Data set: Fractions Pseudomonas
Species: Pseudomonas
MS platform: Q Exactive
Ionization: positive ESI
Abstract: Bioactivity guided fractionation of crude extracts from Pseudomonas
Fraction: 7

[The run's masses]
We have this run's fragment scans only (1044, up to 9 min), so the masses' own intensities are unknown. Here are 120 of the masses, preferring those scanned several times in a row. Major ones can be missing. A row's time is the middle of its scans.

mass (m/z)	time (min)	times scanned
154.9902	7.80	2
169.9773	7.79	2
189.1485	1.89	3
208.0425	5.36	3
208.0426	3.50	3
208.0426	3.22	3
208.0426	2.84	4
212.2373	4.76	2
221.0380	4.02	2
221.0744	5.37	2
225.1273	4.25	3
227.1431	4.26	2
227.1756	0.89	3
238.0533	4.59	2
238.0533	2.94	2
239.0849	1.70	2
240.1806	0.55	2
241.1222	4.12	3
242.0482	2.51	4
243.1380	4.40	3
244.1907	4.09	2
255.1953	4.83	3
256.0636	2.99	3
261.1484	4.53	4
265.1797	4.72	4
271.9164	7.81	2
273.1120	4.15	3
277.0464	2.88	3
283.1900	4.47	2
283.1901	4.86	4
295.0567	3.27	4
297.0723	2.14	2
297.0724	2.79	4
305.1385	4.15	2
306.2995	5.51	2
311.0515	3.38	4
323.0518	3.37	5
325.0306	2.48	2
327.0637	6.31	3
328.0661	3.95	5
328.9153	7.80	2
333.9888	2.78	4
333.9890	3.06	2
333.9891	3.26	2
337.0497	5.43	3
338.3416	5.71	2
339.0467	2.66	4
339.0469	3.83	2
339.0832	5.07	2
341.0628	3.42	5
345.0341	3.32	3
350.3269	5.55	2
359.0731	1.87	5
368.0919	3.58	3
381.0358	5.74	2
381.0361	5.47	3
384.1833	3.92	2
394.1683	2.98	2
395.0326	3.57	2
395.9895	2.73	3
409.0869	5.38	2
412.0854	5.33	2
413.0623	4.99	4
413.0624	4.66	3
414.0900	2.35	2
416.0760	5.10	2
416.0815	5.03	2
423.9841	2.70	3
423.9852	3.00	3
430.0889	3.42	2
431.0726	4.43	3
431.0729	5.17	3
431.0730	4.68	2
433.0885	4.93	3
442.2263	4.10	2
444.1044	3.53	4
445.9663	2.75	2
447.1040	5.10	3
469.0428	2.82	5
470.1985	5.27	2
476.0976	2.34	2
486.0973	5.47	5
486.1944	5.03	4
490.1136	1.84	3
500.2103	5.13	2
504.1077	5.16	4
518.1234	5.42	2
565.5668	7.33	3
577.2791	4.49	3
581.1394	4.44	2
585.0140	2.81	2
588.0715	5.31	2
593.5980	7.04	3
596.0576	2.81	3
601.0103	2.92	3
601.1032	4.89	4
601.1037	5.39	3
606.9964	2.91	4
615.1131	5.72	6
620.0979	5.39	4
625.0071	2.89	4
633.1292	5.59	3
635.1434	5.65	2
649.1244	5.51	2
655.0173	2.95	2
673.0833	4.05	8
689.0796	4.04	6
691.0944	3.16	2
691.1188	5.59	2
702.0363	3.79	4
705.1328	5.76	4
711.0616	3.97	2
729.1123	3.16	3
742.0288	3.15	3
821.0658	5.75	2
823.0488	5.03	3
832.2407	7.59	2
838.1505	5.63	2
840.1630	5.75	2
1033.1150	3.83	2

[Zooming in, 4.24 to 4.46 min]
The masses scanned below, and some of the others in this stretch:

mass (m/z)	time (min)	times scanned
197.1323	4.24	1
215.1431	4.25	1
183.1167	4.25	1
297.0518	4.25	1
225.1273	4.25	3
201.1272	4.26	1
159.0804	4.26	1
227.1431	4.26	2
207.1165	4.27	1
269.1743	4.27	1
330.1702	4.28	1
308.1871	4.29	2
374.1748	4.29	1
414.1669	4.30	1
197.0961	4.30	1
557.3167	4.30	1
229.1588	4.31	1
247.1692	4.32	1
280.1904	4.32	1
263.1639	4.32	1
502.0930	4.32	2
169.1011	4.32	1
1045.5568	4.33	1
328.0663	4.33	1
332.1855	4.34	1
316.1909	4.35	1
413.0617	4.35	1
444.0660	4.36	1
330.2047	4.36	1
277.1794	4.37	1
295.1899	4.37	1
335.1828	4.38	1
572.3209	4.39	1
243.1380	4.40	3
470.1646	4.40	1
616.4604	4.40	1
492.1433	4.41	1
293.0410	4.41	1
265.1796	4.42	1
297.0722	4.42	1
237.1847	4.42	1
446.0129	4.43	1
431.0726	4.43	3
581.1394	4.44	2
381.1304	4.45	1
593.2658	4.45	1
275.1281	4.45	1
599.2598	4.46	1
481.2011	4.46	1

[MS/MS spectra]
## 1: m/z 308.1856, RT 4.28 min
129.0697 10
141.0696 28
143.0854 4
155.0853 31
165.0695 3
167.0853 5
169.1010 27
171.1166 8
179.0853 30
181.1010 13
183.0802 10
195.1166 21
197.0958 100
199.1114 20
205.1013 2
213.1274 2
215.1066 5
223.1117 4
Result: Likely formula C17H22O4 ([M+NH4]+, ion C17H26NO4+). Confidence 0.92.
Peak assignments:
223.1117 = C16H15O+
215.1066 = C14H15O2+
199.1114 = C14H15O+
197.0958 = C14H13O+
195.1166 = C15H15+
181.1010 = C14H13+
179.0853 = C14H11+
171.1166 = C13H15+ (C4H11NO4 lost)
169.1010 = C13H13+
167.0853 = C13H11+
155.0853 = C12H11+
141.0696 = C11H9+
129.0697 = C10H9+ (C7H17NO4 lost)

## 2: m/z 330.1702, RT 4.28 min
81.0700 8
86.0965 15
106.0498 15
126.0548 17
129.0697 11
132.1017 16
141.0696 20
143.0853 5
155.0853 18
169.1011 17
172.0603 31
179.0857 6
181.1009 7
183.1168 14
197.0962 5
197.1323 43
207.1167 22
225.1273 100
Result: The ion is C19H24NO4+. Confidence 1.00.
Peak assignments:
225.1273 = C16H17O+ (C3H7NO3 lost)
207.1167 = C16H15+ (C3H9NO4 lost)
197.1323 = C15H17+ (C4H7NO4 lost)
197.0962 = C14H13O+ (C5H11NO3 lost)
183.1168 = C14H15+ (C5H9NO4 lost)
181.1009 = C14H13+ (C5H11NO4 lost)
179.0857 = C14H11+ (C5H13NO4 lost)
172.0603 = C7H10NO4+ (C12H14 lost)
169.1011 = C13H13+ (C6H11NO4 lost)
155.0853 = C12H11+ (C7H13NO4 lost)
143.0853 = C11H11+ (C8H13NO4 lost)
141.0696 = C11H9+ (C8H15NO4 lost)
132.1017 = C6H14NO2+ (C13H10O2 lost)
129.0697 = C10H9+
126.0548 = C6H8NO2+
106.0498 = C3H8NO3+
86.0965 = C5H12N+
81.0700 = C6H9+

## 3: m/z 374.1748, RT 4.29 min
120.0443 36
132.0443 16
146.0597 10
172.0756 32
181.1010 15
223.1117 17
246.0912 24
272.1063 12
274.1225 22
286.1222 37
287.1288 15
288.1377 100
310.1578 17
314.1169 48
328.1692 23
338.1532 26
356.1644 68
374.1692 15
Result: Likely formula C24H23NO3 ([M+H]+, ion C24H24NO3+). Confidence 0.79.
Peak assignments:
356.1644 = C24H22NO2+ (H2O lost)
338.1532 = C24H20NO+ (2 H2O lost)
328.1692 = C23H22NO+ (CH2O2 lost)
314.1169 = C21H16NO2+ (C3H8O lost)
310.1578 = C23H20N+ (CH2O2 + H2O lost)
288.1377 = C20H18NO+ (C4H6O2 lost)
287.1288 = C20H17NO+•
286.1222 = C20H16NO+ (C4H8O2 lost)
274.1225 = C19H16NO+ (C5H8O2 lost)
272.1063 = C19H14NO+ (C5H10O2 lost)
246.0912 = C17H12NO+ (C7H12O2 lost)
223.1117 = C16H15O+ (C8H9NO2 lost)
181.1010 = C14H13+ (C10H11NO3 lost)
172.0756 = C11H10NO+
146.0597 = C9H8NO+
132.0443 = C8H6NO+
120.0443 = C7H6NO+

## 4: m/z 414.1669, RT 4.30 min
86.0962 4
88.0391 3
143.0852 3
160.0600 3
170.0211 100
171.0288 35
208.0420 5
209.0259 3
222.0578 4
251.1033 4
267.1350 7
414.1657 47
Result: Ion formula probably C24H25NNaO4+. Confidence 0.67.
Peak assignments:
414.1657 = C24H25NNaO4+ precursor
267.1350 = C16H20NaO2+ (C8H5NO2 lost)
171.0288 = C8H6NNaO2+•
170.0211 = C8H5NNaO2+
86.0962 = C5H12N+

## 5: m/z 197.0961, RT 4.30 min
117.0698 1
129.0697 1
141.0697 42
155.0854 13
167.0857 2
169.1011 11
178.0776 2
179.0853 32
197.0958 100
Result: The ion is C14H13O+. Confidence 1.00.
Peak assignments:
197.0958 = C14H13O+ precursor
179.0853 = C14H11+ (H2O lost)
169.1011 = C13H13+ (CO lost)
155.0854 = C12H11+ (C2H2O lost)
141.0697 = C11H9+ (C3H4O lost)

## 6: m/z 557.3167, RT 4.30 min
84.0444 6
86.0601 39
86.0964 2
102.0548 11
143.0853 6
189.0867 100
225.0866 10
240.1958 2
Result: Small ions: 143.0853 C11H11+, 102.0548 C4H8NO2+, 86.0601 C4H8NO+, 84.0444 C4H6NO+. Candidate ion formulas, none certain: C26H45N4O9+, score 0.11. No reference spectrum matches.

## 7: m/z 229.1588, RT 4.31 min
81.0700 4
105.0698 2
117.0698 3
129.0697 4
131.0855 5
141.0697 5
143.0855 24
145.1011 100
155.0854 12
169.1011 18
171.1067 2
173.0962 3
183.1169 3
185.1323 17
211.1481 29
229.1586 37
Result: The ion is C16H21O+. Confidence 1.00.
Peak assignments:
229.1586 = C16H21O+ precursor
211.1481 = C16H19+ (H2O lost)
185.1323 = C14H17+ (C2H4O lost)
169.1011 = C13H13+ (C3H8O lost)
155.0854 = C12H11+ (C4H10O lost)
145.1011 = C11H13+ (C5H8O lost)
143.0855 = C11H11+ (C5H10O lost)
141.0697 = C11H9+ (C5H12O lost)
131.0855 = C10H11+ (C6H10O lost)
129.0697 = C10H9+ (C6H12O lost)

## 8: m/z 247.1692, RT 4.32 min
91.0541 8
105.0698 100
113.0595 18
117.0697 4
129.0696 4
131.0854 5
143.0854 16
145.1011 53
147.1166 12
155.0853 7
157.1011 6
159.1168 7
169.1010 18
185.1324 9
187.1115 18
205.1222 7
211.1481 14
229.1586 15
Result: The ion is C16H23O2+. Confidence 1.00.
Peak assignments:
229.1586 = C16H21O+ (H2O lost)
211.1481 = C16H19+ (2 H2O lost)
205.1222 = C13H17O2+ (C3H6 lost)
187.1115 = C13H15O+ (C3H8O lost)
185.1324 = C14H17+ (C2H6O2 lost)
169.1010 = C13H13+
159.1168 = C12H15+ (C4H8O2 lost)
157.1011 = C12H13+ (C4H10O2 lost)
147.1166 = C11H15+ (C5H8O2 lost)
145.1011 = C11H13+ (C5H10O2 lost)
143.0854 = C11H11+ (C5H12O2 lost)
131.0854 = C10H11+ (C6H12O2 lost)
129.0696 = C10H9+ (C6H14O2 lost)
117.0697 = C9H9+ (C7H14O2 lost)
113.0595 = C6H9O2+ (C10H14 lost)
105.0698 = C8H9+ (C8H14O2 lost)
91.0541 = C7H7+ (C9H16O2 lost)

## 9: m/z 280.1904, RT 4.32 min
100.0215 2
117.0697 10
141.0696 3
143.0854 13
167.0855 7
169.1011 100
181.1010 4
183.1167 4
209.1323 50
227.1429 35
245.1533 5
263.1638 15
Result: The ion is C16H26NO3+. Confidence 0.99.
Peak assignments:
263.1638 = C16H23O3+ (NH3 lost)
245.1533 = C16H21O2+ (H2O + NH3 lost)
227.1429 = C16H19O+ (2 H2O + NH3 lost)
209.1323 = C16H17+
181.1010 = C14H13+
169.1011 = C13H13+
167.0855 = C13H11+
143.0854 = C11H11+
117.0697 = C9H9+ (C7H17NO3 lost)

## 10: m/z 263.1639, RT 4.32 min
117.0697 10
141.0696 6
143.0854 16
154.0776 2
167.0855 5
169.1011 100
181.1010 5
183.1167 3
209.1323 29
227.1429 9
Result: The ion is C16H23O3+. Confidence 1.00.
Peak assignments:
227.1429 = C16H19O+ (2 H2O lost)
209.1323 = C16H17+ (3 H2O lost)
181.1010 = C14H13+
169.1011 = C13H13+
167.0855 = C13H11+
143.0854 = C11H11+ (C5H12O3 lost)
141.0696 = C11H9+
117.0697 = C9H9+ (C7H14O3 lost)

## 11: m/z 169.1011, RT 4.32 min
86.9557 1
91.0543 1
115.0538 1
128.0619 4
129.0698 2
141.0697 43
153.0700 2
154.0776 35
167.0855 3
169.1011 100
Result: The ion is C13H13+. Confidence 1.00.
Peak assignments:
169.1011 = C13H13+ precursor
154.0776 = C12H10+•
153.0700 = C12H9+ (CH4 lost)
141.0697 = C11H9+ (C2H4 lost)
129.0698 = C10H9+ (C3H4 lost)

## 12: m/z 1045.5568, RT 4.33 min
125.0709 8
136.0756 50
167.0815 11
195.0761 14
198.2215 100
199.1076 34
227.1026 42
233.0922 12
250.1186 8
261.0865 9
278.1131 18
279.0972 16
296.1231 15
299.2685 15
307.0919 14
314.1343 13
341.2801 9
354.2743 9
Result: Tentatively Bacillomycin D1, CC(C)CCCCCCCCCC1CC(=O)NC(CC(N)=O)C(=O)NC(Cc2ccc(O)cc2)C(=O)NC(CC(N)=O)C(=O)N2CCCC2C(=O)NC(CCC(=O)O)C(=O)NC(CO)C(=O)NC(C(C)O)C(=O)N1 or a related isomer (C49H76N10O15, [M+H]+). Confidence 0.50. Class: Carboxylic acids and derivatives.
Peak assignments:
354.2743 = C19H36N3O3+
341.2801 = C19H37N2O3+
307.0919 = C14H15N2O6+
299.2685 = C17H35N2O2+
296.1231 = C13H18N3O5+
279.0972 = C13H15N2O5+
278.1131 = C13H16N3O4+
261.0865 = C13H13N2O4+
250.1186 = C12H16N3O3+
233.0922 = C12H13N2O3+
227.1026 = C10H15N2O4+
199.1076 = C9H15N2O3+
198.2215 = C13H28N+
195.0761 = C9H11N2O3+
167.0815 = C8H11N2O2+
136.0756 = C8H10NO+
125.0709 = C6H9N2O+

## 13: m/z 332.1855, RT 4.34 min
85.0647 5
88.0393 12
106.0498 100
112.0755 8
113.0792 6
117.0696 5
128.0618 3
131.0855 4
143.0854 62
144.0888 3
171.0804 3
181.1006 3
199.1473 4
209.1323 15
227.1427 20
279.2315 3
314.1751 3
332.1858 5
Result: The ion is C19H26NO4+. Confidence 0.99. Class: Carboxylic acids and derivatives.
Peak assignments:
332.1858 = C19H26NO4+ precursor
227.1427 = C16H19O+ (C3H7NO3 lost)
209.1323 = C16H17+ (C3H9NO4 lost)
143.0854 = C11H11+ (C8H15NO4 lost)
117.0696 = C9H9+
112.0755 = C6H10NO+
106.0498 = C3H8NO3+
88.0393 = C3H6NO2+
85.0647 = C5H9O+

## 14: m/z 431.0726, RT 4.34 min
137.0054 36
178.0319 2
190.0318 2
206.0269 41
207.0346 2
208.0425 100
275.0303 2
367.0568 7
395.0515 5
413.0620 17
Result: Likely formula C20H18N2O5S2 ([M+H]+, ion C20H19N2O5S2+). Confidence 0.91.
Peak assignments:
413.0620 = C20H17N2O4S2+ (H2O lost)
395.0515 = C20H15N2O3S2+ (2 H2O lost)
367.0568 = C19H15N2O2S2+ (CH2O2 + H2O lost)
208.0425 = C10H10NO2S+
206.0269 = C10H8NO2S+
137.0054 = C7H5OS+

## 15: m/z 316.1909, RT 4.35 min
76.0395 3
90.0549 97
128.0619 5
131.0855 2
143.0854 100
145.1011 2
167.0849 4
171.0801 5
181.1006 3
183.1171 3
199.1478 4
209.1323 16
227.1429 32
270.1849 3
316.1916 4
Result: The ion is C19H26NO3+. Confidence 0.97.
Peak assignments:
316.1916 = C19H26NO3+ precursor
227.1429 = C16H19O+ (C3H7NO2 lost)
209.1323 = C16H17+ (C3H9NO3 lost)
199.1478 = C15H19+ (C4H7NO3 lost)
171.0801 = C12H11O+ (C7H15NO2 lost)
143.0854 = C11H11+ (C8H15NO3 lost)
90.0549 = C3H8NO2+

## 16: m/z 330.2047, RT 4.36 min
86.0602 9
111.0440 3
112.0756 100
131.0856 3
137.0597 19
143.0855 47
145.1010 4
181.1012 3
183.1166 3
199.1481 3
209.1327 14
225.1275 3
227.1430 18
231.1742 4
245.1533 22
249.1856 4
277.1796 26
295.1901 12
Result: Small ions: 143.0855 C11H11+, 112.0756 C6H10NO+, 86.0602 C4H8NO+. Candidate ion formulas, none certain: C20H28NO3+, score 0.27. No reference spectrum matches.

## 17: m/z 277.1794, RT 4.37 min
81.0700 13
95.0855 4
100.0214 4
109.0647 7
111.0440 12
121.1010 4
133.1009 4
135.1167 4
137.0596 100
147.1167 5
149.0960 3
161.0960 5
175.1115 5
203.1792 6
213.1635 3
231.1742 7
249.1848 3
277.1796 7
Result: The ion is C17H25O3+. Confidence 1.00.
Peak assignments:
277.1796 = C17H25O3+ precursor
231.1742 = C16H23O+ (CH2O2 lost)
203.1792 = C15H23+ (C2H2O3 lost)
175.1115 = C12H15O+ (C5H10O2 lost)
161.0960 = C11H13O+ (C6H12O2 lost)
147.1167 = C11H15+ (C6H10O3 lost)
137.0596 = C8H9O2+ (C9H16O lost)
111.0440 = C6H7O2+ (C11H18O lost)
109.0647 = C7H9O+ (C10H16O2 lost)
81.0700 = C6H9+ (C11H16O3 lost)

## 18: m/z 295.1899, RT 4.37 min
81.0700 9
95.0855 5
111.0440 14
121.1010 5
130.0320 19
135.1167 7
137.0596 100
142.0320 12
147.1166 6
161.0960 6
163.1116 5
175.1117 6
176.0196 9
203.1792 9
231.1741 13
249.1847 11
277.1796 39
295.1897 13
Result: The ion is C17H27O4+. Confidence 0.99.
Peak assignments:
295.1897 = C17H27O4+ precursor
277.1796 = C17H25O3+ (H2O lost)
249.1847 = C16H25O2+ (CH2O2 lost)
231.1741 = C16H23O+ (CH2O2 + H2O lost)
203.1792 = C15H23+ (C2H4O4 lost)
175.1117 = C12H15O+ (C5H12O3 lost)
163.1116 = C11H15O+ (C6H12O3 lost)
161.0960 = C11H13O+ (C6H14O3 lost)
147.1166 = C11H15+ (C6H12O4 lost)
137.0596 = C8H9O2+ (C9H18O2 lost)
135.1167 = C10H15+ (C7H12O4 lost)
121.1010 = C9H13+ (C8H14O4 lost)
111.0440 = C6H7O2+ (C11H20O2 lost)
95.0855 = C7H11+
81.0700 = C6H9+

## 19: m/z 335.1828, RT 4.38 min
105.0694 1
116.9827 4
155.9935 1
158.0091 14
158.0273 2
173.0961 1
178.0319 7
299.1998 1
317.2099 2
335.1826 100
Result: Ion formula probably C17H28NaO5+. This spectrum alone may not be enough to confirm it.

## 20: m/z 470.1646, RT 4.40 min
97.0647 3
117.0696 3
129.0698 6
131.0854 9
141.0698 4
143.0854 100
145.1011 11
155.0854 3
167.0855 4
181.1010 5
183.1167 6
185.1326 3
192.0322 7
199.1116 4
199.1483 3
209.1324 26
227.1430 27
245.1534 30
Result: Candidate ion formulas, none certain: C21H28NO11+, score 0.71. Top candidate: [M+NH4]+ of C21H24O11. Assuming C21H28NO11+: assigned product ions: 245.1534 C16H21O2+, 227.1430 C16H19O+, 209.1324 C16H17+, 199.1116 C14H15O+, 183.1167 C14H15+, 181.1010 C14H13+, 145.1011 C11H13+, 143.0854 C11H11+, 141.0698 C11H9+, 131.0854 C10H11+, 129.0698 C10H9+. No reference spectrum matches.

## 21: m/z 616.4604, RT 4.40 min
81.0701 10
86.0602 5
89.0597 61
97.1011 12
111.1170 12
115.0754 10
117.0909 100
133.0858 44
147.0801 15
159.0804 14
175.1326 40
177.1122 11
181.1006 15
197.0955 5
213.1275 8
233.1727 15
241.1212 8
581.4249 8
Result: Likely PPG (10), CC(O)COC(C)COC(C)COC(C)COC(C)COC(C)COC(C)COC(C)COC(C)COC(C)CO or a close isomer (C30H62O11, [M+NH4]+). Confidence 0.85.
Peak assignments:
581.4249 = C30H61O10+ (H2O + NH3 lost)
241.1212 = C16H17O2+
213.1275 = C15H17O+
197.0955 = C14H13O+
181.1006 = C14H13+
177.1122 = C8H17O4+
175.1326 = C9H19O3+
159.0804 = C11H11O+
147.0801 = C10H11O+
133.0858 = C6H13O3+
117.0909 = C6H13O2+
115.0754 = C6H11O2+
111.1170 = C8H15+
97.1011 = C7H13+
89.0597 = C4H9O2+
81.0701 = C6H9+
Ranked candidates for C30H62O11 [M+NH4]+:
0.45 PPG (10), CC(O)COC(C)COC(C)COC(C)COC(C)COC(C)COC(C)COC(C)COC(C)COC(C)CO
0.05 CC(O)COC(C)COC(C)COC(C)COC(C)COCC(C)OCC(C)OCC(C)OCC(C)OCC(C)O
0.50 something else

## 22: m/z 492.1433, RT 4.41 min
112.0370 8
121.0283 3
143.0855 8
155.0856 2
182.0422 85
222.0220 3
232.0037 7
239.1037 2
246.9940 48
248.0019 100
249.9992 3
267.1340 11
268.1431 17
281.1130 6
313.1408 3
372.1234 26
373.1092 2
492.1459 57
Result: Small ions: 143.0855 C11H11+. Candidate ion formulas, none certain: C22H26N3O8S+, score 0.26. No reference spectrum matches.

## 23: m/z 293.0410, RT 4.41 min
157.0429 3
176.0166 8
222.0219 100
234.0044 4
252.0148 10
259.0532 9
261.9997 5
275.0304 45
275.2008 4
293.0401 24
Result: Ion formula probably C13H13N2O2S2+. Another ion of the same compound would help confirm this. Much of the strong signal is not assigned to this ion.

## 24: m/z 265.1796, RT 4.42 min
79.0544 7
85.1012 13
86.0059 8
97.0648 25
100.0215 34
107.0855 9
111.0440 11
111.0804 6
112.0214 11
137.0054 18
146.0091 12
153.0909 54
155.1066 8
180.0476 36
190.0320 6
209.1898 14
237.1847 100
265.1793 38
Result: The ion is C16H25O3+. Confidence 0.97.
Peak assignments:
265.1793 = C16H25O3+ precursor
237.1847 = C15H25O2+ (CO lost)
209.1898 = C14H25O+ (C2O2 lost)
155.1066 = C9H15O2+ (C7H10O lost)
153.0909 = C9H13O2+ (C7H12O lost)
111.0804 = C7H11O+ (C9H14O2 lost)
111.0440 = C6H7O2+ (C10H18O lost)
107.0855 = C8H11+ (C8H14O3 lost)
97.0648 = C6H9O+ (C10H16O2 lost)
85.1012 = C6H13+ (C10H12O3 lost)
79.0544 = C6H7+ (C10H18O3 lost)

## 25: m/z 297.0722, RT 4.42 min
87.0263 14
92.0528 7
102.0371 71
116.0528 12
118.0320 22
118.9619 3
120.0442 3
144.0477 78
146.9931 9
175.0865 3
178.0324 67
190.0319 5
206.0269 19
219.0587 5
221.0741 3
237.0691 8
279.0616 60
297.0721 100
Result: Likely formula C13H16N2O2S2 ([M+H]+, ion C13H17N2O2S2+). Confidence 0.99.
Peak assignments:
297.0721 = C13H17N2O2S2+ precursor
279.0616 = C13H15N2OS2+ (H2O lost)
237.0691 = C11H13N2O2S+ (C2H4S lost)
219.0587 = C11H11N2OS+ (C2H6OS lost)
206.0269 = C10H8NO2S+ (C3H9NS lost)
190.0319 = C10H8NOS+ (C3H9NOS lost)
178.0324 = C9H8NOS+ (C4H9NOS lost)
175.0865 = C10H11N2O+ (C3H6OS2 lost)
146.9931 = C5H7OS2+ (C8H10N2O lost)
144.0477 = C6H10NOS+ (C7H7NOS lost)
118.9619 = C3H3OS2+ (C10H14N2O lost)
118.0320 = C4H8NOS+ (C9H9NOS lost)
116.0528 = C5H10NS+ (C8H7NO2S lost)
102.0371 = C4H8NS+ (C9H9NO2S lost)
92.0528 = C3H10NS+
87.0263 = C4H7S+

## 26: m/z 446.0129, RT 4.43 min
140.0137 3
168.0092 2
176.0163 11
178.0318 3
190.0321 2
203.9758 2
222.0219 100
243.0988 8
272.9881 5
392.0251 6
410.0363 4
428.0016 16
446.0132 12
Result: Mass differences fit H2O to 428.0016. Candidate ion formulas, none certain: C20H14Cl2N3O3S+, score 0.30. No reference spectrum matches.

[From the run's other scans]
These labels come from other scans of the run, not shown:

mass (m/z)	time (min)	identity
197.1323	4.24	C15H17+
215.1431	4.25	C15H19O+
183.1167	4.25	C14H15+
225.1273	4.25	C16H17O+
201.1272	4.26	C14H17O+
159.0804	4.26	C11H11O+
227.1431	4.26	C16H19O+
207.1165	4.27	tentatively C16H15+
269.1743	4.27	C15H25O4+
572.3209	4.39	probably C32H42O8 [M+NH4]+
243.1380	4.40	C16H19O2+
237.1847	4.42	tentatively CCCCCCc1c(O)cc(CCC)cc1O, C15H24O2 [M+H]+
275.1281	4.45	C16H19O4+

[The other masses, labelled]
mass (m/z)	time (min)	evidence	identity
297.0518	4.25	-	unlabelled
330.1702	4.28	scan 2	C19H24NO4+
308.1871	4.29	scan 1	probably C17H22O4 [M+NH4]+
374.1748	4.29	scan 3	probably C24H23NO3 [M+H]+
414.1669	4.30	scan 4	tentatively C24H25NNaO4+
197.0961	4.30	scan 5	C14H13O+
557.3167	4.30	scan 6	unlabelled
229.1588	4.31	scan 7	C16H21O+
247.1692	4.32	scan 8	C16H23O2+
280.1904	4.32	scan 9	C16H26NO3+
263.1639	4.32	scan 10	C16H23O3+
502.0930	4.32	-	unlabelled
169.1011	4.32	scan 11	C13H13+
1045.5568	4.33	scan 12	tentatively Bacillomycin D1 or an isomer, C49H76N10O15 [M+H]+
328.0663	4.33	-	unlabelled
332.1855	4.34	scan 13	C19H26NO4+
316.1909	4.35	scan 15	C19H26NO3+
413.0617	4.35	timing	probably [M+H-H2O]+ of the molecule that gives 431.0726 (C20H18N2O5S2)
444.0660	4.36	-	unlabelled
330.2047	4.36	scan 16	unlabelled
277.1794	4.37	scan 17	C17H25O3+
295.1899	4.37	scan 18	C17H27O4+
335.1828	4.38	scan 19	tentatively C17H28NaO5+
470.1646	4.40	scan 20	unlabelled
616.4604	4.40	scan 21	likely PPG (10) or an isomer, C30H62O11 [M+NH4]+, usually a lab contaminant
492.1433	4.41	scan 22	unlabelled
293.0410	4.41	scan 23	tentatively C13H13N2O2S2+ (the spectrum may be mixed)
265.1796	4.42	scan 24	C16H25O3+
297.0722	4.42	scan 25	probably C13H16N2O2S2 [M+H]+
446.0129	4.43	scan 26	unlabelled
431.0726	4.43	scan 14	probably C20H18N2O5S2 [M+H]+
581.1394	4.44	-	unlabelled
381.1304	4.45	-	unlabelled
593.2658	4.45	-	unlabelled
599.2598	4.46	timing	probably [M+2Na-H]+ of the molecule that gives 572.3209 (C32H42O8)
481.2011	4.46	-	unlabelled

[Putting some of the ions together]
- At 4.39 min, 2 masses probably come from one molecule, C32H42O8: 572.3209 [M+NH4]+ and 599.2598 [M+2Na-H]+.
- At 4.43 min, 2 masses probably come from one molecule, C20H18N2O5S2: 431.0726 [M+H]+ and 413.0617 [M+H-H2O]+.